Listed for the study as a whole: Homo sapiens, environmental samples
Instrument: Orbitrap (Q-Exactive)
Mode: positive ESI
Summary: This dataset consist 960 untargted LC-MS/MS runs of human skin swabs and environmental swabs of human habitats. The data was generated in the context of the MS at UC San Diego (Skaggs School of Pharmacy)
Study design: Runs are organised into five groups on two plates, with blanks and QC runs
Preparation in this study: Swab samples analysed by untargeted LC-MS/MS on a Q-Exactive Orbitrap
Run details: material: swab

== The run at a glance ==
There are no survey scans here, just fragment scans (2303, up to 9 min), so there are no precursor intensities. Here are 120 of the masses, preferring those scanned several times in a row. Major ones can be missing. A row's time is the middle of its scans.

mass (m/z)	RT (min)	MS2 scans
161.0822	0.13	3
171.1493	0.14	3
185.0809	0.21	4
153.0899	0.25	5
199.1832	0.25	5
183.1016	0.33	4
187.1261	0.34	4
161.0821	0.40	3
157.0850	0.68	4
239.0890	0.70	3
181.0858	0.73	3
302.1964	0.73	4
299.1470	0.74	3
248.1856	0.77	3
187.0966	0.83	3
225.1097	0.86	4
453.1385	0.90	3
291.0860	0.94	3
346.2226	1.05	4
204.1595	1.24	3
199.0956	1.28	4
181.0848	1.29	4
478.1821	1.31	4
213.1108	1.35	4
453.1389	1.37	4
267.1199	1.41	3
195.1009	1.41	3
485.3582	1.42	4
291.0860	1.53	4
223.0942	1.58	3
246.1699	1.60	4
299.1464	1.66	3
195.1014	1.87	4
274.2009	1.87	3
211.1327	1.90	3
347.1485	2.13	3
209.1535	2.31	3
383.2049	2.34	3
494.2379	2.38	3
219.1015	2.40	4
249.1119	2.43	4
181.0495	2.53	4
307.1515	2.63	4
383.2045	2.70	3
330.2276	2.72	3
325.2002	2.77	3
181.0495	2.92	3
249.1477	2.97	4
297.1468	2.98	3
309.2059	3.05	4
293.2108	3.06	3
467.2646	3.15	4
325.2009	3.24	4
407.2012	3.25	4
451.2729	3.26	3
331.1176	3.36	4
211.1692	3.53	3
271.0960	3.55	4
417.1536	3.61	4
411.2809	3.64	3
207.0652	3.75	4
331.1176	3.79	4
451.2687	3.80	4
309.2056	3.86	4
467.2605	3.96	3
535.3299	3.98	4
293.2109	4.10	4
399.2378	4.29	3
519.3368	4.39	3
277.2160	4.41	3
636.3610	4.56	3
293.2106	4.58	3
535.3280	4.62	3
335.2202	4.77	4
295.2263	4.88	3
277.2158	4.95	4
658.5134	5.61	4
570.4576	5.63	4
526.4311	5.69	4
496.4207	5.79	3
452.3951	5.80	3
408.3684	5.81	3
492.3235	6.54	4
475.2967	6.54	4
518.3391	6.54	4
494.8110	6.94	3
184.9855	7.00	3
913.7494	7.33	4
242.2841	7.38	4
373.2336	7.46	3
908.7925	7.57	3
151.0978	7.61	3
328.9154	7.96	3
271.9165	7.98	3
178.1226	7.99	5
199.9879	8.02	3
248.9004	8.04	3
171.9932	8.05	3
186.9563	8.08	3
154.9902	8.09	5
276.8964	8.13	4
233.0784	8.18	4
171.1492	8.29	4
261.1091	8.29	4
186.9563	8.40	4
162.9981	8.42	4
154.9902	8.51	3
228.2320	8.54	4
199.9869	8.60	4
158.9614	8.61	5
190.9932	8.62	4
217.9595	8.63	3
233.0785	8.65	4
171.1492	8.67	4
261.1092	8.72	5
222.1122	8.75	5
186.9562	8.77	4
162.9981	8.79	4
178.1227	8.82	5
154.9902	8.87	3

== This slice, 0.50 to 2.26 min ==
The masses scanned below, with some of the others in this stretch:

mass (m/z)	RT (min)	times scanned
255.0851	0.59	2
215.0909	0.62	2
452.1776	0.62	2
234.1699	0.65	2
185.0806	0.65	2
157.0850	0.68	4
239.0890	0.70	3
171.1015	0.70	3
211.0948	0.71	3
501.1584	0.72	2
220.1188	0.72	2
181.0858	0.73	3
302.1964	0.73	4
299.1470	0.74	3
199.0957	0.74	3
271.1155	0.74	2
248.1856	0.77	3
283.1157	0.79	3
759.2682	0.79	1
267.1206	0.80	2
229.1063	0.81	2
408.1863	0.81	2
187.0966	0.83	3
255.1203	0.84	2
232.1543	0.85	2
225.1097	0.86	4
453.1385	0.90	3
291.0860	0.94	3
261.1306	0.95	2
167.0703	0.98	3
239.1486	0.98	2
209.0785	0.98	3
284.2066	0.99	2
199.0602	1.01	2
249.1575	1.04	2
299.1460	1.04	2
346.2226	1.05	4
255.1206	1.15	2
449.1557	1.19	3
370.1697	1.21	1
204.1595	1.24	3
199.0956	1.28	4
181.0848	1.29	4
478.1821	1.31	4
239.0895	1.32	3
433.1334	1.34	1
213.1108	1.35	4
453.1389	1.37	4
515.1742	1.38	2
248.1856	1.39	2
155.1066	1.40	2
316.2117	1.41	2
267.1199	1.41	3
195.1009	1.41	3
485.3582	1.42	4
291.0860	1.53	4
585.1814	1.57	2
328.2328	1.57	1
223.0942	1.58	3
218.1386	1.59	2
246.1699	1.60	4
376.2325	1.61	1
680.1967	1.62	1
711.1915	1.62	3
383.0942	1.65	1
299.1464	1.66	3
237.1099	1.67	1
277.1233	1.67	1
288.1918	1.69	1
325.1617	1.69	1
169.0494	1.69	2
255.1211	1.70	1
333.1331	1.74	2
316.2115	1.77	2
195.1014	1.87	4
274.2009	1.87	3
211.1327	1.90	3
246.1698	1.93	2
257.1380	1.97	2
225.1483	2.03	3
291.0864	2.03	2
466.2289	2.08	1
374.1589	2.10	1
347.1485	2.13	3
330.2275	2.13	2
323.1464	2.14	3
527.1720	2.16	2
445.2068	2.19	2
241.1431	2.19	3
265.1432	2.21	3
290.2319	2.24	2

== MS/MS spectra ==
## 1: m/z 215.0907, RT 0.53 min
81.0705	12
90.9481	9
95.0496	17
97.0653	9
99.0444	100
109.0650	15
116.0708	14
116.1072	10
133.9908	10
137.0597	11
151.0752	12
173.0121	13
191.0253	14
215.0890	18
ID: Composition C10H15O5+; not identified further. Another ion of the same compound would help confirm this. Confidence 0.95.
Fragment ions: 81.0705: C6H9+; 95.0496: C6H7O+; 97.0653: C6H9O+; 99.0444: C5H7O2+; 109.0650: C7H9O+; 137.0597: C8H9O2+; 151.0752: C9H11O2+

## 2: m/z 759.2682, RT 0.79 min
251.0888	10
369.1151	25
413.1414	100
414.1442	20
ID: Tentative formulas, best first: C38H47O14S+, score 0.51. The first would be C38H46O14S as [M+H]+. Assuming C38H47O14S+: assigned product ions: 413.1414 C23H25O5S+, 369.1151 C21H21O4S+, 251.0888 C17H15S+. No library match.

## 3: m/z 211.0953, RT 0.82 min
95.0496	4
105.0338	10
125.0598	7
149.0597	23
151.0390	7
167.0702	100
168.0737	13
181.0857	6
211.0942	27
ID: Ion formula probably C11H15O4+. A better scan would help confirm this. Confidence 0.77.
Fragment ions: 95.0496: C6H7O+; 105.0338: C7H5O+; 125.0598: C7H9O2+; 149.0597: C9H9O2+; 151.0390: C8H7O3+; 167.0702: C9H11O3+; 181.0857: C10H13O3+; 211.0942: C11H15O4+ (precursor)

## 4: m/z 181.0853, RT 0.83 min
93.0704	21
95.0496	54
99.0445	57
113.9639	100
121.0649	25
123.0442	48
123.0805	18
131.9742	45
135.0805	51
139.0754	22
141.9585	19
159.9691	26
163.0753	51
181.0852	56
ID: Ion formula probably C10H13O3+. Confidence 0.67.
Fragment ions: 93.0704: C7H9+; 95.0496: C6H7O+; 99.0445: C5H7O2+; 121.0649: C8H9O+; 123.0442: C7H7O2+; 139.0754: C8H11O2+; 163.0753: C10H11O2+; 181.0852: C10H13O3+ (precursor)

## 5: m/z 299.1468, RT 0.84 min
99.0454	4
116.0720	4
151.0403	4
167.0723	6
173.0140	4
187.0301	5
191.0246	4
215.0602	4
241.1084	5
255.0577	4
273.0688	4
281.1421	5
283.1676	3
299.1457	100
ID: Ion formula probably C13H24NaO6+. A better scan would help confirm this.

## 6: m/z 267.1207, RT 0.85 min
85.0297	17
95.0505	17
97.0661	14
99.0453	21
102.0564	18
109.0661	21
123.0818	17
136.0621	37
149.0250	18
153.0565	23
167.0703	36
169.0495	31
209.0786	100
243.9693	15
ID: No formula scored well. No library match.

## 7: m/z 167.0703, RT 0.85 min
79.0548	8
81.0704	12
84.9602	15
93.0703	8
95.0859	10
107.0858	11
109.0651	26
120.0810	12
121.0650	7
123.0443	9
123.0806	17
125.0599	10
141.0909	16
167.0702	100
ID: Precursor loses C2H2O to 125.0599, CH2O2 to 121.0650, C2H2O3 to 93.0703, C3H2O3 to 81.0704. Fragments with one fitting formula: 125.0599 C7H9O2+, 123.0443 C7H7O2+, 121.0650 C8H9O+, 109.0651 C7H9O+, 107.0858 C8H11+, 95.0859 C7H11+, 93.0703 C7H9+, 81.0704 C6H9+, 79.0548 C6H7+. No formula scored well. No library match.

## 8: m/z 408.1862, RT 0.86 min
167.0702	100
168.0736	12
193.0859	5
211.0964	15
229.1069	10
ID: [M+NH4]+ of C17H26O10; a weak lead is COc1cc(CC(O)CO)cc(OC)c1OC1OC(CO)C(O)C(O)C1O or something close to it. Confidence 0.53.
Fragment ions: 167.0702: C9H11O3+; 193.0859: C11H13O3+; 211.0964: C11H15O4+; 229.1069: C11H17O5+

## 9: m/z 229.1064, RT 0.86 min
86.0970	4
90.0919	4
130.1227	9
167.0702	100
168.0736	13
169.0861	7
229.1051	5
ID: Ion C11H17O5+, likely [M+H]+ of C11H16O5; structure open. Confidence 0.84.
Fragment ions: 167.0702: C9H11O3+; 169.0861: C9H13O3+; 229.1051: C11H17O5+ (precursor)

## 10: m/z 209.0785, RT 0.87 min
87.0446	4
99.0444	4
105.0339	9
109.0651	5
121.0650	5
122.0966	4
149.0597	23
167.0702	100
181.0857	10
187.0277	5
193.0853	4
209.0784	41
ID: Ion formula probably C9H14NaO4+. A better scan would help confirm this. Confidence 0.72.
Fragment ions: 87.0446: C4H7O2+; 99.0444: C5H7O2+; 105.0339: C7H5O+; 109.0651: C7H9O+; 121.0650: C8H9O+; 149.0597: C9H9O2+; 167.0702: C9H11O3+; 209.0784: C9H14NaO4+ (precursor)

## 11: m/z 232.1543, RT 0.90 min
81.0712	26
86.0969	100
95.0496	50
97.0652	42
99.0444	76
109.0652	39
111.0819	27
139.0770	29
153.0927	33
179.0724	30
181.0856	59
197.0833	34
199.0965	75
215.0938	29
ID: Composition C11H22NO4+; not identified further.

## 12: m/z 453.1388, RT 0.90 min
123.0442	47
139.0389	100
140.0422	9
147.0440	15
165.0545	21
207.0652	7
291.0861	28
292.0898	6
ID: [M+H]+ of C21H24O11; a weak lead is Catechin 7-O-glucopyranoside, OCC1OC(Oc2cc(O)c3c(c2)OC(c2ccc(O)c(O)c2)C(O)C3)C(O)C(O)C1O or something close to it. Confidence 0.50. Class: Flavonoids.
Fragment ions: 123.0442: C7H7O2+; 139.0389: C7H7O3+; 147.0440: C9H7O2+; 165.0545: C9H9O3+; 207.0652: C11H11O4+; 291.0861: C15H15O6+

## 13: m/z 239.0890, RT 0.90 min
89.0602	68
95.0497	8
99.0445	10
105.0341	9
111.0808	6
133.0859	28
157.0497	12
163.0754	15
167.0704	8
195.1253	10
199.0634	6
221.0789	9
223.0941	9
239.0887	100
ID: Ion C10H16NaO5+, likely [M+Na]+ of C10H16O5; structure open. A better scan would help confirm this. Confidence 0.77.
Fragment ions: 89.0602: C4H9O2+; 95.0497: C6H7O+; 99.0445: C5H7O2+; 105.0341: C7H5O+; 111.0808: C7H11O+; 133.0859: C6H13O3+; 157.0497: C7H9O4+; 163.0754: C10H11O2+; 167.0704: C9H11O3+; 221.0789: C10H14NaO4+; 239.0887: C10H16NaO5+ (precursor)

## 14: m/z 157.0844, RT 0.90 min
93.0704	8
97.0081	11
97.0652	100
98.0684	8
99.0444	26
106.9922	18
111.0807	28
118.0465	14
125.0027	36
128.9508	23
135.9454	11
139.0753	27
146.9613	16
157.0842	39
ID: Fragments with one fitting formula: 111.0807 C7H11O+, 99.0444 C5H7O2+, 97.0652 C6H9O+. No formula scored well. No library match.

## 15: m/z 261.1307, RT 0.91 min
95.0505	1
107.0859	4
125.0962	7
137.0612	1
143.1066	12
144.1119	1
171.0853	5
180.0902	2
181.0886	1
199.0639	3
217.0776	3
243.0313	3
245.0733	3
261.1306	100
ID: Composition C10H22NaO6+; not identified further. Another ion of the same compound would help confirm this.

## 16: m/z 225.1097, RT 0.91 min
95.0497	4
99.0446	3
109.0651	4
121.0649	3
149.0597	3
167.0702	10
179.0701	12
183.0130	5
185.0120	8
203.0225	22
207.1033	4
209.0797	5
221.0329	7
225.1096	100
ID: Ion C10H18NaO4+, likely [M+Na]+ of C10H18O4; structure open.

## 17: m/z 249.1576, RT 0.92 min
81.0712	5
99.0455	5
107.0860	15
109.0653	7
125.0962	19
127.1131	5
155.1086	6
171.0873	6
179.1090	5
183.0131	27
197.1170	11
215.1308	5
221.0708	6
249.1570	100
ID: Composition C12H22N2NaO2+; not identified further. A better scan would help confirm this.

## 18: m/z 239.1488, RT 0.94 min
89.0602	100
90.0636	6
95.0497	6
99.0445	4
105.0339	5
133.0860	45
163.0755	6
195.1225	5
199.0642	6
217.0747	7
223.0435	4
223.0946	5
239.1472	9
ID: Tentatively pentaethylene glycol, OCCOCCOCCOCCOCCO (C10H22O6, [M+H]+). Confidence 0.52.
Candidates for C10H22O6 [M+H]+, with the chance of each: 0.52 pentaethylene glycol, OCCOCCOCCOCCOCCO; 0.48 none of these
Fragment ions: 89.0602: C4H9O2+; 95.0497: C6H7O+; 99.0445: C5H7O2+; 105.0339: C7H5O+; 133.0860: C6H13O3+; 195.1225: C8H19O5+; 239.1472: C10H23O6+ (precursor)

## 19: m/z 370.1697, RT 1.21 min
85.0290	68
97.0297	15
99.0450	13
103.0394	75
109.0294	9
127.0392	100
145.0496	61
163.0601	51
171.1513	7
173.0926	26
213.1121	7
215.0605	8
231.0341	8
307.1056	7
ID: Ion C14H28NO10+, likely [M+NH4]+ of C14H24O10; structure open. Confidence 0.98. Class: Saccharolipids.
Candidates for C14H24O10 [M+NH4]+, with the chance of each: 0.23 CCOC1OC(COC(=O)CC(C)(O)CC(=O)O)C(O)C(O)C1O; 0.07 CCOC1OC(CO)C(OC(=O)CC(C)(O)CC(=O)O)C(O)C1O; 0.70 none of these
Fragment ions: 85.0290: C4H5O2+; 99.0450: C5H7O2+; 103.0394: C4H7O3+; 109.0294: C6H5O2+; 127.0392: C6H7O3+; 145.0496: C6H9O4+; 163.0601: C6H11O5+; 213.1121: C11H17O4+

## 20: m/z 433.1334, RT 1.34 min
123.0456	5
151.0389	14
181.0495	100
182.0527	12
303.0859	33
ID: Composition C18H25O12+; not identified further. Confidence 0.97.
Fragment ions: 151.0389: C8H7O3+; 181.0495: C9H9O4+; 303.0859: C16H15O6+

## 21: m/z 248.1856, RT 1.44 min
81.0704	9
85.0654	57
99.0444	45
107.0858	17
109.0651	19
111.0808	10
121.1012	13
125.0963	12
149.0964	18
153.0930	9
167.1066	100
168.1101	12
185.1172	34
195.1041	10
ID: Ion formula probably C12H26NO4+. Confidence 0.85.
Fragment ions: 81.0704: C6H9+; 85.0654: C5H9O+; 99.0444: C5H7O2+; 107.0858: C8H11+; 109.0651: C7H9O+; 111.0808: C7H11O+; 167.1066: C10H15O2+; 185.1172: C10H17O3+

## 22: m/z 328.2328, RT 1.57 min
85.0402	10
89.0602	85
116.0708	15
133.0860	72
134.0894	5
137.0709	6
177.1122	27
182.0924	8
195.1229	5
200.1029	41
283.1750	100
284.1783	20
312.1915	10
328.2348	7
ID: Ion C14H34NO7+, likely [M+NH4]+ of C14H30O7; structure open. Confidence 0.83. Class: Organooxygen compounds. A better scan would help confirm this.
Candidates for C14H30O7 [M+NH4]+, with the chance of each: 0.31 CCOCCOCCOCCOCCOCCOCCO; 0.03 CCC(O)COCCOCCOCCOCCOCCO; 0.66 none of these
Fragment ions: 89.0602: C4H9O2+; 133.0860: C6H13O3+; 177.1122: C8H17O4+; 195.1229: C8H19O5+; 283.1750: C12H27O7+; 328.2348: C14H34NO7+ (precursor)

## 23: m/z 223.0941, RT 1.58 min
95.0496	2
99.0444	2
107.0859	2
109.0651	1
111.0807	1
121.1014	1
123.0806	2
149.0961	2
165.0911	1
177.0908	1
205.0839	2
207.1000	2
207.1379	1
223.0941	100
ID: Ion C10H16NaO4+, likely [M+Na]+ of C10H16O4; structure open. Confidence 0.85.
Fragment ions: 95.0496: C6H7O+; 99.0444: C5H7O2+; 107.0859: C8H11+; 109.0651: C7H9O+; 111.0807: C7H11O+; 165.0911: C10H13O2+; 205.0839: C10H14NaO3+; 223.0941: C10H16NaO4+ (precursor)

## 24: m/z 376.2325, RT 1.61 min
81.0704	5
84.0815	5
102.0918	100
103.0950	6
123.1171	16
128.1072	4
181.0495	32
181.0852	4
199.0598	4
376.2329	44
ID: Fragments with one fitting formula: 123.1171 C9H15+, 102.0918 C5H12NO+. No formula scored well. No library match.

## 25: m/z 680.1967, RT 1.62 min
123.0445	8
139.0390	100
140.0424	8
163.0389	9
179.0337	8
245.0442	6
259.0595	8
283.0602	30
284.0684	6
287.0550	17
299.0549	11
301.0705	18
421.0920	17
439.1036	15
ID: Fragments with one fitting formula: 139.0390 C7H7O3+, 123.0445 C7H7O2+. No formula scored well. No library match.

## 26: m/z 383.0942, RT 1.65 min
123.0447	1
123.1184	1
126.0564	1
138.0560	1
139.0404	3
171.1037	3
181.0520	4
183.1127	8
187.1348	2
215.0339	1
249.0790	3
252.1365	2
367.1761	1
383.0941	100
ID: Composition C15H20NaO10+; not identified further. A better scan would help confirm this.

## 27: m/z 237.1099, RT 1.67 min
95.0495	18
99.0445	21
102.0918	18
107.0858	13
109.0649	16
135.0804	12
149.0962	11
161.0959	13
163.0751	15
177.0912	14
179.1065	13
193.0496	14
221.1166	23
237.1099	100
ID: Ion C11H18NaO4+, likely [M+Na]+ of C11H18O4; structure open. A better scan would help confirm this. Confidence 0.75.
Fragment ions: 95.0495: C6H7O+; 99.0445: C5H7O2+; 107.0858: C8H11+; 109.0649: C7H9O+; 161.0959: C11H13O+; 163.0751: C10H11O2+; 177.0912: C11H13O2+; 179.1065: C11H15O2+; 237.1099: C11H18NaO4+ (precursor)

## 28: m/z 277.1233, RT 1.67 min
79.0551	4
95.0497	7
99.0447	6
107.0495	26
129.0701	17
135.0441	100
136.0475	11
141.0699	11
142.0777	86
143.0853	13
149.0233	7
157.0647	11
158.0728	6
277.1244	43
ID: Composition C19H17O2+; not identified further. Confidence 0.99.
Fragment ions: 79.0551: C6H7+; 95.0497: C6H7O+; 99.0447: C5H7O2+; 107.0495: C7H7O+; 129.0701: C10H9+; 135.0441: C8H7O2+; 141.0699: C11H9+; 142.0777: C11H10+•; 143.0853: C11H11+; 157.0647: C11H9O+; 277.1244: C19H17O2+ (precursor)

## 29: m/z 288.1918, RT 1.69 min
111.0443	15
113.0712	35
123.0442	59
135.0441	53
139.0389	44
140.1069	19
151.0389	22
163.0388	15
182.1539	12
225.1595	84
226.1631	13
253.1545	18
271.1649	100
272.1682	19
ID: Ion C13H26N3O4+, likely [M+H]+ of C13H25N3O4; structure open. Confidence 0.87. Class: Carboxylic acids and derivatives.
Candidates for C13H25N3O4 [M+H]+, with the chance of each: 0.10 Citrulline-C7:0, CCCCCCC(=O)NC(CCCNC(N)=O)C(=O)O (in silico); 0.90 none of these
Fragment ions: 111.0443: C6H7O2+; 113.0712: C5H9N2O+; 123.0442: C7H7O2+; 135.0441: C8H7O2+; 139.0389: C7H7O3+; 140.1069: C8H14NO+; 151.0389: C8H7O3+; 182.1539: C11H20NO+; 225.1595: C12H21N2O2+; 253.1545: C13H21N2O3+; 271.1649: C13H23N2O4+

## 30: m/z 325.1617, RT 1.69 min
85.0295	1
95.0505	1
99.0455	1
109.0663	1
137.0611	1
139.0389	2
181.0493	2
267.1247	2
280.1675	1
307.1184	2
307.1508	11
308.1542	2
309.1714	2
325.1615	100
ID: Ion C15H26NaO6+, likely [M+Na]+ of C15H26O6; structure open.

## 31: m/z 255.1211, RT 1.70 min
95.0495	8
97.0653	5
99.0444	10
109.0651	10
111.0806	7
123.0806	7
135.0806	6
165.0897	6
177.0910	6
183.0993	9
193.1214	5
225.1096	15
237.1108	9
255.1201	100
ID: Ion formula probably C11H20NaO5+. Another ion of the same compound would help confirm this. Confidence 0.77.
Fragment ions: 95.0495: C6H7O+; 97.0653: C6H9O+; 99.0444: C5H7O2+; 109.0651: C7H9O+; 111.0806: C7H11O+; 165.0897: C8H14NaO2+; 177.0910: C11H13O2+; 183.0993: C8H16NaO3+; 225.1096: C10H18NaO4+; 237.1108: C11H18NaO4+; 255.1201: C11H20NaO5+ (precursor)

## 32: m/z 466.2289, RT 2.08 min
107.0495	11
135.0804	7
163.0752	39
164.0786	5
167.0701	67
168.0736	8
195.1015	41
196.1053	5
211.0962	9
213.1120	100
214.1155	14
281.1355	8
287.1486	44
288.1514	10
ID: Ion C20H36NO11+, likely [M+NH4]+ of C20H32O11; structure open. Confidence 1.00.
Candidates for C20H32O11 [M+NH4]+, with the chance of each: 0.14 COc1cc(CCCO)cc(OC)c1OC(CO)COC1OC(CO)C(O)C(O)C1O (in silico); 0.06 COc1cc(OC(CO)COC2OC(CO)C(O)C(O)C2O)c(OC)cc1CCCO; 0.80 none of these
Fragment ions: 107.0495: C7H7O+; 163.0752: C10H11O2+; 167.0701: C9H11O3+; 195.1015: C11H15O3+; 211.0962: C11H15O4+; 213.1120: C11H17O4+; 287.1486: C14H23O6+

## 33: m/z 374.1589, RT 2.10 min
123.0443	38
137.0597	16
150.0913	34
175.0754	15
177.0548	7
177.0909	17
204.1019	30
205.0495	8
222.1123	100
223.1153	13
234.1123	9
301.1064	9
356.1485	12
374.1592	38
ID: Ion C20H24NO6+, likely [M+H]+ of C20H23NO6; structure open. Confidence 0.93.
Fragment ions: 123.0443: C7H7O2+; 137.0597: C8H9O2+; 150.0913: C9H12NO+; 175.0754: C11H11O2+; 177.0548: C10H9O3+; 177.0909: C11H13O2+; 204.1019: C12H14NO2+; 205.0495: C11H9O4+; 222.1123: C12H16NO3+; 234.1123: C13H16NO3+; 301.1064: C17H17O5+; 356.1485: C20H22NO5+; 374.1592: C20H24NO6+ (precursor)

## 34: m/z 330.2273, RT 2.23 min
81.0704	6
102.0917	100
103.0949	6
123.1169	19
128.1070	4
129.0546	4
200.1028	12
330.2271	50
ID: Ion C17H32NO5+, likely [M+H]+ of C17H31NO5; structure open. Confidence 0.90. Class: Fatty Acyls.
Candidates for C17H31NO5 [M+H]+, with the chance of each: 0.20 CCOC(=O)CCC(=O)OC1CC(C)(C)N(CCO)C(C)(C)C1 (in silico); 0.03 CCOC(=O)CCC(=O)OC(C)N1C(C)(C)CC(O)CC1(C)C; 0.77 none of these
Fragment ions: 81.0704: C6H9+; 102.0917: C5H12NO+; 123.1169: C9H15+; 128.1070: C7H14NO+; 129.0546: C6H9O3+; 330.2271: C17H32NO5+ (precursor)

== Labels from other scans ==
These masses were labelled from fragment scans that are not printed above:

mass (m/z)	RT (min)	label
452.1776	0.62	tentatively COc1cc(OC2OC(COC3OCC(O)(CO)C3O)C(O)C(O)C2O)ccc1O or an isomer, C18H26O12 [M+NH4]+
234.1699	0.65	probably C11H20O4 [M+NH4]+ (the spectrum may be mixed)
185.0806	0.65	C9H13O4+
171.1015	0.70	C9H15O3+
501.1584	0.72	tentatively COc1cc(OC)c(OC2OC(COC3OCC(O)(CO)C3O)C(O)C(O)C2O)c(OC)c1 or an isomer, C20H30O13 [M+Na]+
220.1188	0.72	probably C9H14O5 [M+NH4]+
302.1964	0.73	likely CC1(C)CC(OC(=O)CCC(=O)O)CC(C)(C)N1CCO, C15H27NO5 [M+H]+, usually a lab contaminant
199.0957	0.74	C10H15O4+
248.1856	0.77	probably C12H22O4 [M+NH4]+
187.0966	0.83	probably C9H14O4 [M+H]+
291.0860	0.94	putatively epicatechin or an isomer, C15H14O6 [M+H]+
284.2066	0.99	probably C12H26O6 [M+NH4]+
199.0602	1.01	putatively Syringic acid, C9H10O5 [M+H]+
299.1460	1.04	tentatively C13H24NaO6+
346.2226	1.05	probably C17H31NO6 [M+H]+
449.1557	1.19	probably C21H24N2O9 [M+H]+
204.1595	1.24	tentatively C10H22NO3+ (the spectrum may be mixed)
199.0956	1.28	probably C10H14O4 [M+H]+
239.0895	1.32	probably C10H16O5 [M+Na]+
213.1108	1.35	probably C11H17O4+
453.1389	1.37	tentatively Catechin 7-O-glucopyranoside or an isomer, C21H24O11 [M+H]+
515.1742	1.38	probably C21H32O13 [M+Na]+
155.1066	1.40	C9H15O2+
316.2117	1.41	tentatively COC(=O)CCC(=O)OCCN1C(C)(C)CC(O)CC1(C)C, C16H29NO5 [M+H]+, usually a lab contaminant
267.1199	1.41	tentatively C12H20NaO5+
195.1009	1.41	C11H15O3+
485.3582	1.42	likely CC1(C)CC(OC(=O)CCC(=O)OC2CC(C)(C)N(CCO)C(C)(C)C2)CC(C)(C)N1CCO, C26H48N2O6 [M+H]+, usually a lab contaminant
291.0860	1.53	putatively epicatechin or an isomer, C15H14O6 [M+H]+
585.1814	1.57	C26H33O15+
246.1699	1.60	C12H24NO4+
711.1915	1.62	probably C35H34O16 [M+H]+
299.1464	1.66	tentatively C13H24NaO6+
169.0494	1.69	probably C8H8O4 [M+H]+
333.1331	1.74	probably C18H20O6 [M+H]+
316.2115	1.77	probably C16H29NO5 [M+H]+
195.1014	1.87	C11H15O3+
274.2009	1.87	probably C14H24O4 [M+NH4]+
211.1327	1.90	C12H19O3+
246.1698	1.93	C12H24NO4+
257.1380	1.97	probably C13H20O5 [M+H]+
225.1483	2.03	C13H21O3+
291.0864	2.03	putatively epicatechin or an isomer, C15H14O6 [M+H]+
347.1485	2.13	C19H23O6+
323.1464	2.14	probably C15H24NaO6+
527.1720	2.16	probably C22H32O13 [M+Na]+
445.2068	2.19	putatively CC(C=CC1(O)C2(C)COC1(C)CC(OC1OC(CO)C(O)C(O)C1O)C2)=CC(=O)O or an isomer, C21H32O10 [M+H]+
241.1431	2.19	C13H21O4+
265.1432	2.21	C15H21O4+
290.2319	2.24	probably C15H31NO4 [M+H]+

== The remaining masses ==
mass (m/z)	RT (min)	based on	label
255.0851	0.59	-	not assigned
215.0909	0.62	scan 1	probably C10H15O5+
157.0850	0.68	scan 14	not assigned
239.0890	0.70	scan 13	probably C10H16O5 [M+Na]+
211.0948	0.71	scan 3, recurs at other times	tentatively C11H15O4+ (perhaps background, or a peak's tail)
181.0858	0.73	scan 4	tentatively C10H13O3+
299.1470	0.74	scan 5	tentatively C13H24NaO6+
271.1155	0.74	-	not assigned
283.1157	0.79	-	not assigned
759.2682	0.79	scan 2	not assigned
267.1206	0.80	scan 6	not assigned
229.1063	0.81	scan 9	probably C11H16O5 [M+H]+
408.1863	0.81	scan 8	tentatively COc1cc(CC(O)CO)cc(OC)c1OC1OC(CO)C(O)C(O)C1O or an isomer, C17H26O10 [M+NH4]+
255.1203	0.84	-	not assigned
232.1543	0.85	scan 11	probably C11H22NO4+
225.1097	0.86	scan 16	probably C10H18O4 [M+Na]+
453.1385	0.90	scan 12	tentatively Catechin 7-O-glucopyranoside or an isomer, C21H24O11 [M+H]+
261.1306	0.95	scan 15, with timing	probably [M+Na]+ of the molecule that gives 239.1486 (tentatively pentaethylene glycol), usually a lab contaminant
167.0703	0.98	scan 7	not assigned
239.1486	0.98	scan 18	tentatively pentaethylene glycol, C10H22O6 [M+H]+, usually a lab contaminant
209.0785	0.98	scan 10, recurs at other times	tentatively C9H14NaO4+ (perhaps background, or a peak's tail)
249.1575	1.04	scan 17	probably C12H22N2NaO2+
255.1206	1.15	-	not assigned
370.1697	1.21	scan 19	probably C14H24O10 [M+NH4]+
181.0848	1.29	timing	probably [M+H-H2O]+ of the molecule that gives 199.0956 (C10H14O4)
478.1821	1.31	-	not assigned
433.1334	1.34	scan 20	C18H25O12+
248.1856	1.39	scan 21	tentatively C12H26NO4+
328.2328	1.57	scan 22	probably C14H30O7 [M+NH4]+
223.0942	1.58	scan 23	probably C10H16O4 [M+Na]+
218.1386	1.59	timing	probably [M+NH4]+ of the molecule that gives 223.0942 (C10H16O4)
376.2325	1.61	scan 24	not assigned
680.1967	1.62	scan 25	not assigned
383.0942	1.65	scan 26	probably C15H20NaO10+
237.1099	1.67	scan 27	probably C11H18O4 [M+Na]+
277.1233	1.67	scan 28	C19H17O2+
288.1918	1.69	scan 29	probably C13H25N3O4 [M+H]+
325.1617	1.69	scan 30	probably C15H26O6 [M+Na]+
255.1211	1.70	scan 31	tentatively C11H20NaO5+
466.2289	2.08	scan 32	probably C20H32O11 [M+NH4]+
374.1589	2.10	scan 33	probably C20H23NO6 [M+H]+
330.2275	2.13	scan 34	probably C17H31NO5 [M+H]+

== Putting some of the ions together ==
- At 0.98 min, 2 masses probably come from one molecule, tentatively pentaethylene glycol (C10H22O6), usually a lab contaminant: 239.1486 [M+H]+ and 261.1306 [M+Na]+.
- At 1.28 min, 2 masses probably come from one molecule, C10H14O4: 199.0956 [M+H]+ and 181.0848 [M+H-H2O]+.
- At 1.58 min, 2 masses probably come from one molecule, C10H16O4: 223.0942 [M+Na]+ and 218.1386 [M+NH4]+.